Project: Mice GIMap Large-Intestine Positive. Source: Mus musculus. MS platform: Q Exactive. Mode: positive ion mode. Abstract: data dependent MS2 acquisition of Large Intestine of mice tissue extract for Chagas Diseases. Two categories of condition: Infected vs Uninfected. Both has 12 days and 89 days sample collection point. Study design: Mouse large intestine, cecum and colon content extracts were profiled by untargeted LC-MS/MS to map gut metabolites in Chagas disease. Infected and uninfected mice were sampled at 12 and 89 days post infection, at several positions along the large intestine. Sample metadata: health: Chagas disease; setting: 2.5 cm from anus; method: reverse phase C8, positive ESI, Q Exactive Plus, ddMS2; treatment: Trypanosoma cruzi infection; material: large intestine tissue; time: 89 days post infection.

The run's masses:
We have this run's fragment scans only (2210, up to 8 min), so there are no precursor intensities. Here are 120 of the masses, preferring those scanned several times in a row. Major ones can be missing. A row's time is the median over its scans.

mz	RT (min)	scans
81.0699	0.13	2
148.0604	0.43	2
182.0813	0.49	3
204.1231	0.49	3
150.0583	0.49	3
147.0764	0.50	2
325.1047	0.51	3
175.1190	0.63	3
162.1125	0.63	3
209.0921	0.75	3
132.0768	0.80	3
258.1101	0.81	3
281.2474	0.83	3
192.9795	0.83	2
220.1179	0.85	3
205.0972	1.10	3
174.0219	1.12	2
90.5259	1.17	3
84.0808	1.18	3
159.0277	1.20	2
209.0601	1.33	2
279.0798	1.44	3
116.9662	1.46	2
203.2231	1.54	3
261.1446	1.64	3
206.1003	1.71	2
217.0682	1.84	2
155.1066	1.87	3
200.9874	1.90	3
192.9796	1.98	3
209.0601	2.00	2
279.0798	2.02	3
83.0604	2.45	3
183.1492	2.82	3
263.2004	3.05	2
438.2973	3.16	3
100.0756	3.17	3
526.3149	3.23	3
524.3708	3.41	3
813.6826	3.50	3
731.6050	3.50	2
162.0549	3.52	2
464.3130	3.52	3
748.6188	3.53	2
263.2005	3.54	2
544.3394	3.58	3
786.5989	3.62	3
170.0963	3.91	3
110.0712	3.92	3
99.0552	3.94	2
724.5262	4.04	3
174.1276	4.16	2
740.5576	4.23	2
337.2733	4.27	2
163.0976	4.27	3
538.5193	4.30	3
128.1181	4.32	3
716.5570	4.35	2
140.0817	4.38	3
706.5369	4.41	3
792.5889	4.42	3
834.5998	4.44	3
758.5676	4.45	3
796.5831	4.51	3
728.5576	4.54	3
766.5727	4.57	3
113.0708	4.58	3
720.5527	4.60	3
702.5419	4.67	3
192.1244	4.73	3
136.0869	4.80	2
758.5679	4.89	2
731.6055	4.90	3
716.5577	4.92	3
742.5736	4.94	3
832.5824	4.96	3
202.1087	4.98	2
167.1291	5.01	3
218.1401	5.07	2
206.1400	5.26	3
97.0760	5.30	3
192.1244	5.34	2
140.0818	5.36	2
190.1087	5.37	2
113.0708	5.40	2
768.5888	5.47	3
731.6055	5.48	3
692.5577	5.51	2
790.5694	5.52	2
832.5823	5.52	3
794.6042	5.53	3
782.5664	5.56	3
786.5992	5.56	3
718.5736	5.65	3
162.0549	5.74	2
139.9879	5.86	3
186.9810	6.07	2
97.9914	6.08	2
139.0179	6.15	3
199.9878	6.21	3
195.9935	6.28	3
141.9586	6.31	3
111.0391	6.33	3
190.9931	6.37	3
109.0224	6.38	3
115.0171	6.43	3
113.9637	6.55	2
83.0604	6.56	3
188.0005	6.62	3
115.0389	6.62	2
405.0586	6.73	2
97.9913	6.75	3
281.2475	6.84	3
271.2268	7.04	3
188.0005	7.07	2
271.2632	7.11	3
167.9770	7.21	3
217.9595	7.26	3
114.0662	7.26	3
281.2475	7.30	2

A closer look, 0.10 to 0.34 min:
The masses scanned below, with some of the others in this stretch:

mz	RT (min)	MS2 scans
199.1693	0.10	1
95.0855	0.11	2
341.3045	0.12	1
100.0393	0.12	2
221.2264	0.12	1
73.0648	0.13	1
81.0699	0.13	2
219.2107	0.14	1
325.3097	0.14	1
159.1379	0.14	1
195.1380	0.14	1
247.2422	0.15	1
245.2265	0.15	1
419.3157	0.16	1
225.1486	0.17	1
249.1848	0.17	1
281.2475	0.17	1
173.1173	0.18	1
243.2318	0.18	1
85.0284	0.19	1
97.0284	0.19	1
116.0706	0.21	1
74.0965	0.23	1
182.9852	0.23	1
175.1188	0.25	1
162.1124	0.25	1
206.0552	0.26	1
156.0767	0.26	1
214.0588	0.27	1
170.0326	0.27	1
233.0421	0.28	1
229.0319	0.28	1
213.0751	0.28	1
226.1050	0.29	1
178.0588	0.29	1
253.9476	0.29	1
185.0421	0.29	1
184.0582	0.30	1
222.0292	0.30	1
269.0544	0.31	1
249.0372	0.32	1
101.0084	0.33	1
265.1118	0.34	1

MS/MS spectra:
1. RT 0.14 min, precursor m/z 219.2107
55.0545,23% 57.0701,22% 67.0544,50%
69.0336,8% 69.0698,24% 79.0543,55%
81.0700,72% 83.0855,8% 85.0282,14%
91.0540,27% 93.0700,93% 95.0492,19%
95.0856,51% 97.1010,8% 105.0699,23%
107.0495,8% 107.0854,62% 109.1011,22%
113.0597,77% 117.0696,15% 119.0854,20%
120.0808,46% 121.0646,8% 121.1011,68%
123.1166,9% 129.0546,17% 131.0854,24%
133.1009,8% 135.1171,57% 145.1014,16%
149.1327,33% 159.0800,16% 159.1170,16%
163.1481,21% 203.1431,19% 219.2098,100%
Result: Losses from the precursor: C4H8 to 163.1481. By mass alone: 163.1481 C12H19+, 149.1327 C11H17+, 135.1171 C10H15+, 133.1009 C10H13+, 123.1166 C9H15+, 121.1011 C9H13+, 119.0854 C9H11+, 109.1011 C8H13+, 107.0854 C8H11+, 105.0699 C8H9+, 97.1010 C7H13+, 95.0856 C7H11+, 93.0700 C7H9+, 91.0540 C7H7+, 83.0855 C6H11+, 81.0700 C6H9+, 79.0543 C6H7+, 69.0698 C5H9+, 67.0544 C5H7+, 57.0701 C4H9+, 55.0545 C4H7+. Possible markers: 91.0540 (benzyl or tropylium).

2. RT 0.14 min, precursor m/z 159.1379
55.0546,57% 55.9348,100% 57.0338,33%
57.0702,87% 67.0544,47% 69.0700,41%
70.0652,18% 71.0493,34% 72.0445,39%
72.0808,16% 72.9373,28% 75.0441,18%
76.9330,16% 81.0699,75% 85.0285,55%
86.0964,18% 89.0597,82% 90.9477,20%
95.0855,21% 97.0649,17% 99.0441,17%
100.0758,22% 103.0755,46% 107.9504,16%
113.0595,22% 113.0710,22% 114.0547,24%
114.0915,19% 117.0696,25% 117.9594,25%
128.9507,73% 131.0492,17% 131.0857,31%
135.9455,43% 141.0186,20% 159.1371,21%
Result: Losses from the precursor: C4H8 to 103.0755. By mass alone: 114.0915 C6H12NO+, 103.0755 C5H11O2+, 100.0758 C5H10NO+, 89.0597 C4H9O2+, 86.0964 C5H12N+, 75.0441 C3H7O2+, 71.0493 C4H7O+, 69.0700 C5H9+, 57.0702 C4H9+, 57.0338 C3H5O+, 55.0546 C4H7+. Possible markers: 89.0597 (polyethylene glycol unit), 86.0964 (leucine or isoleucine immonium).

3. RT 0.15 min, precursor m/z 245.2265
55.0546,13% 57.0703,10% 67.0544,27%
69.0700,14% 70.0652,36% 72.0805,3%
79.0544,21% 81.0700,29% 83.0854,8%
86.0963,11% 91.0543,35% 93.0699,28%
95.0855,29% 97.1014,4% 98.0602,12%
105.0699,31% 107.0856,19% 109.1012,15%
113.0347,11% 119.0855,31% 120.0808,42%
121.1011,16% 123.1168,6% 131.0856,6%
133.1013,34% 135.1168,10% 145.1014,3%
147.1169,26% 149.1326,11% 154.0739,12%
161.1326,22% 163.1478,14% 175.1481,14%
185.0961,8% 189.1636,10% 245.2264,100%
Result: Losses from the precursor: C4H8 to 189.1636. By mass alone: 163.1478 C12H19+, 161.1326 C12H17+, 149.1326 C11H17+, 147.1169 C11H15+, 145.1014 C11H13+, 135.1168 C10H15+, 133.1013 C10H13+, 131.0856 C10H11+, 123.1168 C9H15+, 121.1011 C9H13+, 119.0855 C9H11+, 109.1012 C8H13+, 107.0856 C8H11+, 105.0699 C8H9+, 97.1014 C7H13+, 95.0855 C7H11+, 93.0699 C7H9+, 91.0543 C7H7+, 83.0854 C6H11+, 81.0700 C6H9+, 79.0544 C6H7+, 69.0700 C5H9+, 67.0544 C5H7+, 57.0703 C4H9+, 55.0546 C4H7+. Possible markers: 91.0543 (benzyl or tropylium).

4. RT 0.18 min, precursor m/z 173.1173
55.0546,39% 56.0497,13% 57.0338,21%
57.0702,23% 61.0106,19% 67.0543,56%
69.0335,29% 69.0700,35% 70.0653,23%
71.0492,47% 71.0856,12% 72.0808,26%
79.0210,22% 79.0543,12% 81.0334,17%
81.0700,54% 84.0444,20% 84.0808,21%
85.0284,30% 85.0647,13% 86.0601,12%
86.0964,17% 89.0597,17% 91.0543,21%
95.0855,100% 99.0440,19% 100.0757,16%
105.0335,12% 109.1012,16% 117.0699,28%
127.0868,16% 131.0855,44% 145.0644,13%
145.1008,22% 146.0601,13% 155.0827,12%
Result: Losses from the precursor: CH2O2 + H2O to 109.1012. By mass alone: 127.0868 C6H11N2O+, 109.1012 C8H13+, 100.0757 C5H10NO+, 99.0440 C5H7O2+, 95.0855 C7H11+, 89.0597 C4H9O2+, 85.0647 C5H9O+, 85.0284 C4H5O2+, 81.0700 C6H9+, 71.0856 C5H11+, 71.0492 C4H7O+, 69.0700 C5H9+, 69.0335 C4H5O+, 67.0543 C5H7+, 57.0702 C4H9+, 57.0338 C3H5O+, 55.0546 C4H7+. Possible markers: 89.0597 (polyethylene glycol unit).

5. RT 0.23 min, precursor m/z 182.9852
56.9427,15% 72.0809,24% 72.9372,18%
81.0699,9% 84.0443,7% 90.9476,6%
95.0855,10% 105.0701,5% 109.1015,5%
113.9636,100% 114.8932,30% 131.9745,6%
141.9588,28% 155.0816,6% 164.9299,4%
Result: Reads as inorganic or metal-containing ion.

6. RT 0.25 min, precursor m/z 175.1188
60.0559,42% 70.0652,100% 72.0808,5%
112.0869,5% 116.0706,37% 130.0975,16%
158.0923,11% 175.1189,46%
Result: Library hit: Arginine; C6H14N4O2; [M+H]+; C(CNC(=N)N)CC(N)C(=O)O. Stereochemistry is not determined. (Organic acids and derivatives > Carboxylic acids and derivatives).
Peak formulas, by exact mass: 70.0652 = C4H8N+ | 72.0808 = C4H10N+ | 112.0869 = C5H10N3+ (CH5NO2 lost) | 116.0706 = C5H10NO2+ (piece *CCCC(N)C(=O)O) | 130.0975 = C5H12N3O+ (CH3NO lost) | 158.0923 = C6H12N3O2+ (NH3 lost) | 175.1189 = C6H15N4O2+ precursor

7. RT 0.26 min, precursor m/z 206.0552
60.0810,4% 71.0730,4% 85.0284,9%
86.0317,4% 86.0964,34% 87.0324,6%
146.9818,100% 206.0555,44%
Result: [M+Na]+ of C5H14NO4P, probably Phosphocholine, C[N+](C)(C)CCOP(=O)([O-])O. Likely class: Organic phosphoric acids and derivatives.
Peak formulas, by exact mass: 60.0810 = C3H10N+ protonated trimethylamine | 86.0964 = C5H12N+ | 146.9818 = C2H5NaO4P+ (C3H9N lost) | 206.0555 = C5H14NNaO4P+ precursor
Ranked candidates for C5H14NO4P [M+Na]+: Phosphocholine, C[N+](C)(C)CCOP(=O)([O-])O: 0.90 | none of these: 0.10

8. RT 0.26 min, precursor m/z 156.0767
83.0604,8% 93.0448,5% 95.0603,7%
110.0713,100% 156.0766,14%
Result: [M+H]+ of histidine (C6H9N3O2); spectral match. O=C(O)C(N)Cc1cnc[nH]1. Belongs to Organic acids and derivatives > Carboxylic acids and derivatives.
Peak formulas, by exact mass: 83.0604 = C4H7N2+ (piece *Cc1cnc[nH]1) | 93.0448 = C5H5N2+ (CH5NO2 lost) | 95.0603 = C5H7N2+ (CH3NO2 lost) | 110.0713 = C5H8N3+ histidine immonium | 156.0766 = C6H10N3O2+ precursor

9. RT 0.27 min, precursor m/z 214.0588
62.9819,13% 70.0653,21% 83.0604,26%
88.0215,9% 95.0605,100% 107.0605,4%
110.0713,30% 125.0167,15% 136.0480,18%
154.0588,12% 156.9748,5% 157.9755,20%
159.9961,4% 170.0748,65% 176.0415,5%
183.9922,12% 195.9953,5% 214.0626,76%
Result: [M+K]+ of C6H13N3O3; best candidate, uncertain: Citrulline, NC(=O)NCCCC(N)C(=O)O. This ion alone may not settle the call.
Peak formulas, by exact mass: 70.0653 = C4H8N+ | 83.0604 = C4H7N2+ | 95.0605 = C5H7N2+ | 110.0713 = C5H8N3+

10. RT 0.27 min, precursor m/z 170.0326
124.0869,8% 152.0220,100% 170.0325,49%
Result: [M+K]+ of C4H9N3O2, probably Creatine, CN(CC(=O)O)C(=N)N. Likely class: Carboxylic acids and derivatives. This ion alone may not settle the call.
Peak formulas, by exact mass: 152.0220 = C4H7KN3O+ (H2O lost) | 170.0325 = C4H9KN3O2+ precursor

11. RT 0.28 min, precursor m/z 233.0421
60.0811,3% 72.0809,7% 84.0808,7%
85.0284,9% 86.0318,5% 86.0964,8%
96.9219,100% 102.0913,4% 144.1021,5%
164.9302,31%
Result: Best ion formula, uncertain: C7H14KO6+. This ion alone may not settle the call.

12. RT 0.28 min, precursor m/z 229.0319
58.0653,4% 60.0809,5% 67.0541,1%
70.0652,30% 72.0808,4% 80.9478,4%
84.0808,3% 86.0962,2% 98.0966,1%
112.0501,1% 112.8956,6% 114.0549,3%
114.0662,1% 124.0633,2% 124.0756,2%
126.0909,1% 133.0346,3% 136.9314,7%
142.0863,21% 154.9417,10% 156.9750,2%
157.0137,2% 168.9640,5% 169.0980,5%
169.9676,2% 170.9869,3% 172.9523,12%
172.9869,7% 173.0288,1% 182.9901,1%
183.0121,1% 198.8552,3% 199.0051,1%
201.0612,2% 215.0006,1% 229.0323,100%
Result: By mass alone: 157.0137 C6H5O5+.

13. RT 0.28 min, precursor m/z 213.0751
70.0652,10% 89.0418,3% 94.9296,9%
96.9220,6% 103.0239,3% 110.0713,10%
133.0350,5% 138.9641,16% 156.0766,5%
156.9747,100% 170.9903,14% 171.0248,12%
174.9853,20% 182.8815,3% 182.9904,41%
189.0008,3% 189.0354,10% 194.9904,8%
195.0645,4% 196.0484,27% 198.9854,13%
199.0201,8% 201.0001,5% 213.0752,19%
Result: Comes out with scan 6, and the two masses fit one molecule, C6H14N4O2, as [M+H]+ there and [M+K]+ here. That would make the ion C6H14KN4O2+.

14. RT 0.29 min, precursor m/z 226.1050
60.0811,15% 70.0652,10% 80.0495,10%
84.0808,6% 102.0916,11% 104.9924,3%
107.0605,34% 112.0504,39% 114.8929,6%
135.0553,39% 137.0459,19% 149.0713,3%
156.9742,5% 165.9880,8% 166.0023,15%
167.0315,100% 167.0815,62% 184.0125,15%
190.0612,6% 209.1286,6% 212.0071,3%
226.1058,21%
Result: Best ion formula, uncertain: C9H17NNaO4+. This scan alone may not settle the call.

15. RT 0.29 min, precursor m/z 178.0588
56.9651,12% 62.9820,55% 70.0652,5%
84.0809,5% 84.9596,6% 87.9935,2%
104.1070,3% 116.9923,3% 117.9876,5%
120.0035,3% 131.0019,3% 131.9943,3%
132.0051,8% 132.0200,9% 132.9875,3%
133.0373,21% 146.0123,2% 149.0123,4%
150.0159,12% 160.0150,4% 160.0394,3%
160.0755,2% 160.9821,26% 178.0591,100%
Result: Comes out with scan 8, and together they fit one molecule, C6H9N3O2, as [M+H]+ there and [M+Na]+ here. So this ion is probably C6H9N3NaO2+.

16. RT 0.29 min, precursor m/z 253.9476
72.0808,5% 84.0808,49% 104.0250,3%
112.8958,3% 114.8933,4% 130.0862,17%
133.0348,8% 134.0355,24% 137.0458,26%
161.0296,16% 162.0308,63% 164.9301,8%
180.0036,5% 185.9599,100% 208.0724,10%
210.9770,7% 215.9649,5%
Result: No confident match or formula.

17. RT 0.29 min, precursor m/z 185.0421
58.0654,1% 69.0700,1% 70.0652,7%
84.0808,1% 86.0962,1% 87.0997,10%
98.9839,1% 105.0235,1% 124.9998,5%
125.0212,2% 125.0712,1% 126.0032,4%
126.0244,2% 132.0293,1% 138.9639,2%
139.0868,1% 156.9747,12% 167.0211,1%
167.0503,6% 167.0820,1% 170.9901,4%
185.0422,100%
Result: Losses from the precursor: C2H4O2 to 125.0212.

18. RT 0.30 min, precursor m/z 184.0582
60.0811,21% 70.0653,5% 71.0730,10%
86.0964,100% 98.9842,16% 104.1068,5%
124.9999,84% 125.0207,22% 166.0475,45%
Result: Best ion formula, uncertain: C6H11NNaO4+.

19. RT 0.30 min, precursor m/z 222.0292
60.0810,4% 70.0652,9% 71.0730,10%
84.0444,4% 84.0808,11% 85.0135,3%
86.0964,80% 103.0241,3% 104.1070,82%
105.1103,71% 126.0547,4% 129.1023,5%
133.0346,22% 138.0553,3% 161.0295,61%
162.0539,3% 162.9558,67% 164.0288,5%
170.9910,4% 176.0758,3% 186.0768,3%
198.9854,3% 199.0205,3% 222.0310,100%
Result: Comes out with scan 7, and together they fit one molecule, C5H14NO4P, as [M+Na]+ there and [M+K]+ here. From this scan alone: Losses from the precursor: C3H9N to 162.9558. By mass alone: 70.0652 C4H8N+.

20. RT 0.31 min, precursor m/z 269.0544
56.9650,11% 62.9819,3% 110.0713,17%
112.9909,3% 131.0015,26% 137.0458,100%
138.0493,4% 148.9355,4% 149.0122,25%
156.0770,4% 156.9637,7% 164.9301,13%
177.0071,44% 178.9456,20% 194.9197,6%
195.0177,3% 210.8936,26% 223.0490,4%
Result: By mass alone: 137.0458 C5H5N4O+, 110.0713 C5H8N3+. Possible markers: 110.0713 (histidine immonium).

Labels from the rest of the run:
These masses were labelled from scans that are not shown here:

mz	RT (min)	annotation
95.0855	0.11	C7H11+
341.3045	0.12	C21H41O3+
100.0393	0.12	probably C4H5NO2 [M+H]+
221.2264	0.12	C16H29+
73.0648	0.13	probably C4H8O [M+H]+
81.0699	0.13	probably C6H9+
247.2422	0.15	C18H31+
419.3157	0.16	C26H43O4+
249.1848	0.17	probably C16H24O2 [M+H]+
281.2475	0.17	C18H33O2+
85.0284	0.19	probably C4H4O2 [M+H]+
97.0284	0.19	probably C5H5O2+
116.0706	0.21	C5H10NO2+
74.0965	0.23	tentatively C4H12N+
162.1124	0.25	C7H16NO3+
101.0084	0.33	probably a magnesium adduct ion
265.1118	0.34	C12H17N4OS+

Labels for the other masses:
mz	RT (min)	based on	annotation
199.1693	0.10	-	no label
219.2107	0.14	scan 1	no label
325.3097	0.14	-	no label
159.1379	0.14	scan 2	no label
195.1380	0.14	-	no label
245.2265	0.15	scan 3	no label
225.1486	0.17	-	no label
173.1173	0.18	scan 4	no label
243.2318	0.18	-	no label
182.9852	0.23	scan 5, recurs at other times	probably an inorganic or metal-containing ion (perhaps background, or a peak's tail)
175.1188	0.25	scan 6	putatively Arginine, C6H14N4O2 [M+H]+
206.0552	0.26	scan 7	likely Phosphocholine, C5H14NO4P [M+Na]+
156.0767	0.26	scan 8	putatively histidine, C6H9N3O2 [M+H]+
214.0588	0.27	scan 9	tentatively Citrulline, C6H13N3O3 [M+K]+
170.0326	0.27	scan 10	likely Creatine, C4H9N3O2 [M+K]+
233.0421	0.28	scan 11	tentatively C7H14KO6+
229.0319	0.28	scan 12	no label
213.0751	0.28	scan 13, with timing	probably [M+K]+ of the molecule that gives 175.1188 (putatively Arginine)
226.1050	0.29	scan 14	tentatively C9H17NNaO4+
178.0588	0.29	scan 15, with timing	probably [M+Na]+ of the molecule that gives 156.0767 (putatively histidine)
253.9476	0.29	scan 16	no label
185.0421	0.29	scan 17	no label
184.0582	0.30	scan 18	tentatively C6H11NNaO4+
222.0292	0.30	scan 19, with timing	probably [M+K]+ of the molecule that gives 206.0552 (likely Phosphocholine)
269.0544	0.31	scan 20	no label
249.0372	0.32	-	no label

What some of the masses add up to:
- At 0.25 min, 2 masses probably come from one molecule, putatively Arginine (C6H14N4O2): 175.1188 [M+H]+ and 213.0751 [M+K]+.
- At 0.26 min, 2 masses probably come from one molecule, likely Phosphocholine (C5H14NO4P): 206.0552 [M+Na]+ and 222.0292 [M+K]+.
- At 0.26 min, 2 masses probably come from one molecule, putatively histidine (C6H9N3O2): 156.0767 [M+H]+ and 178.0588 [M+Na]+.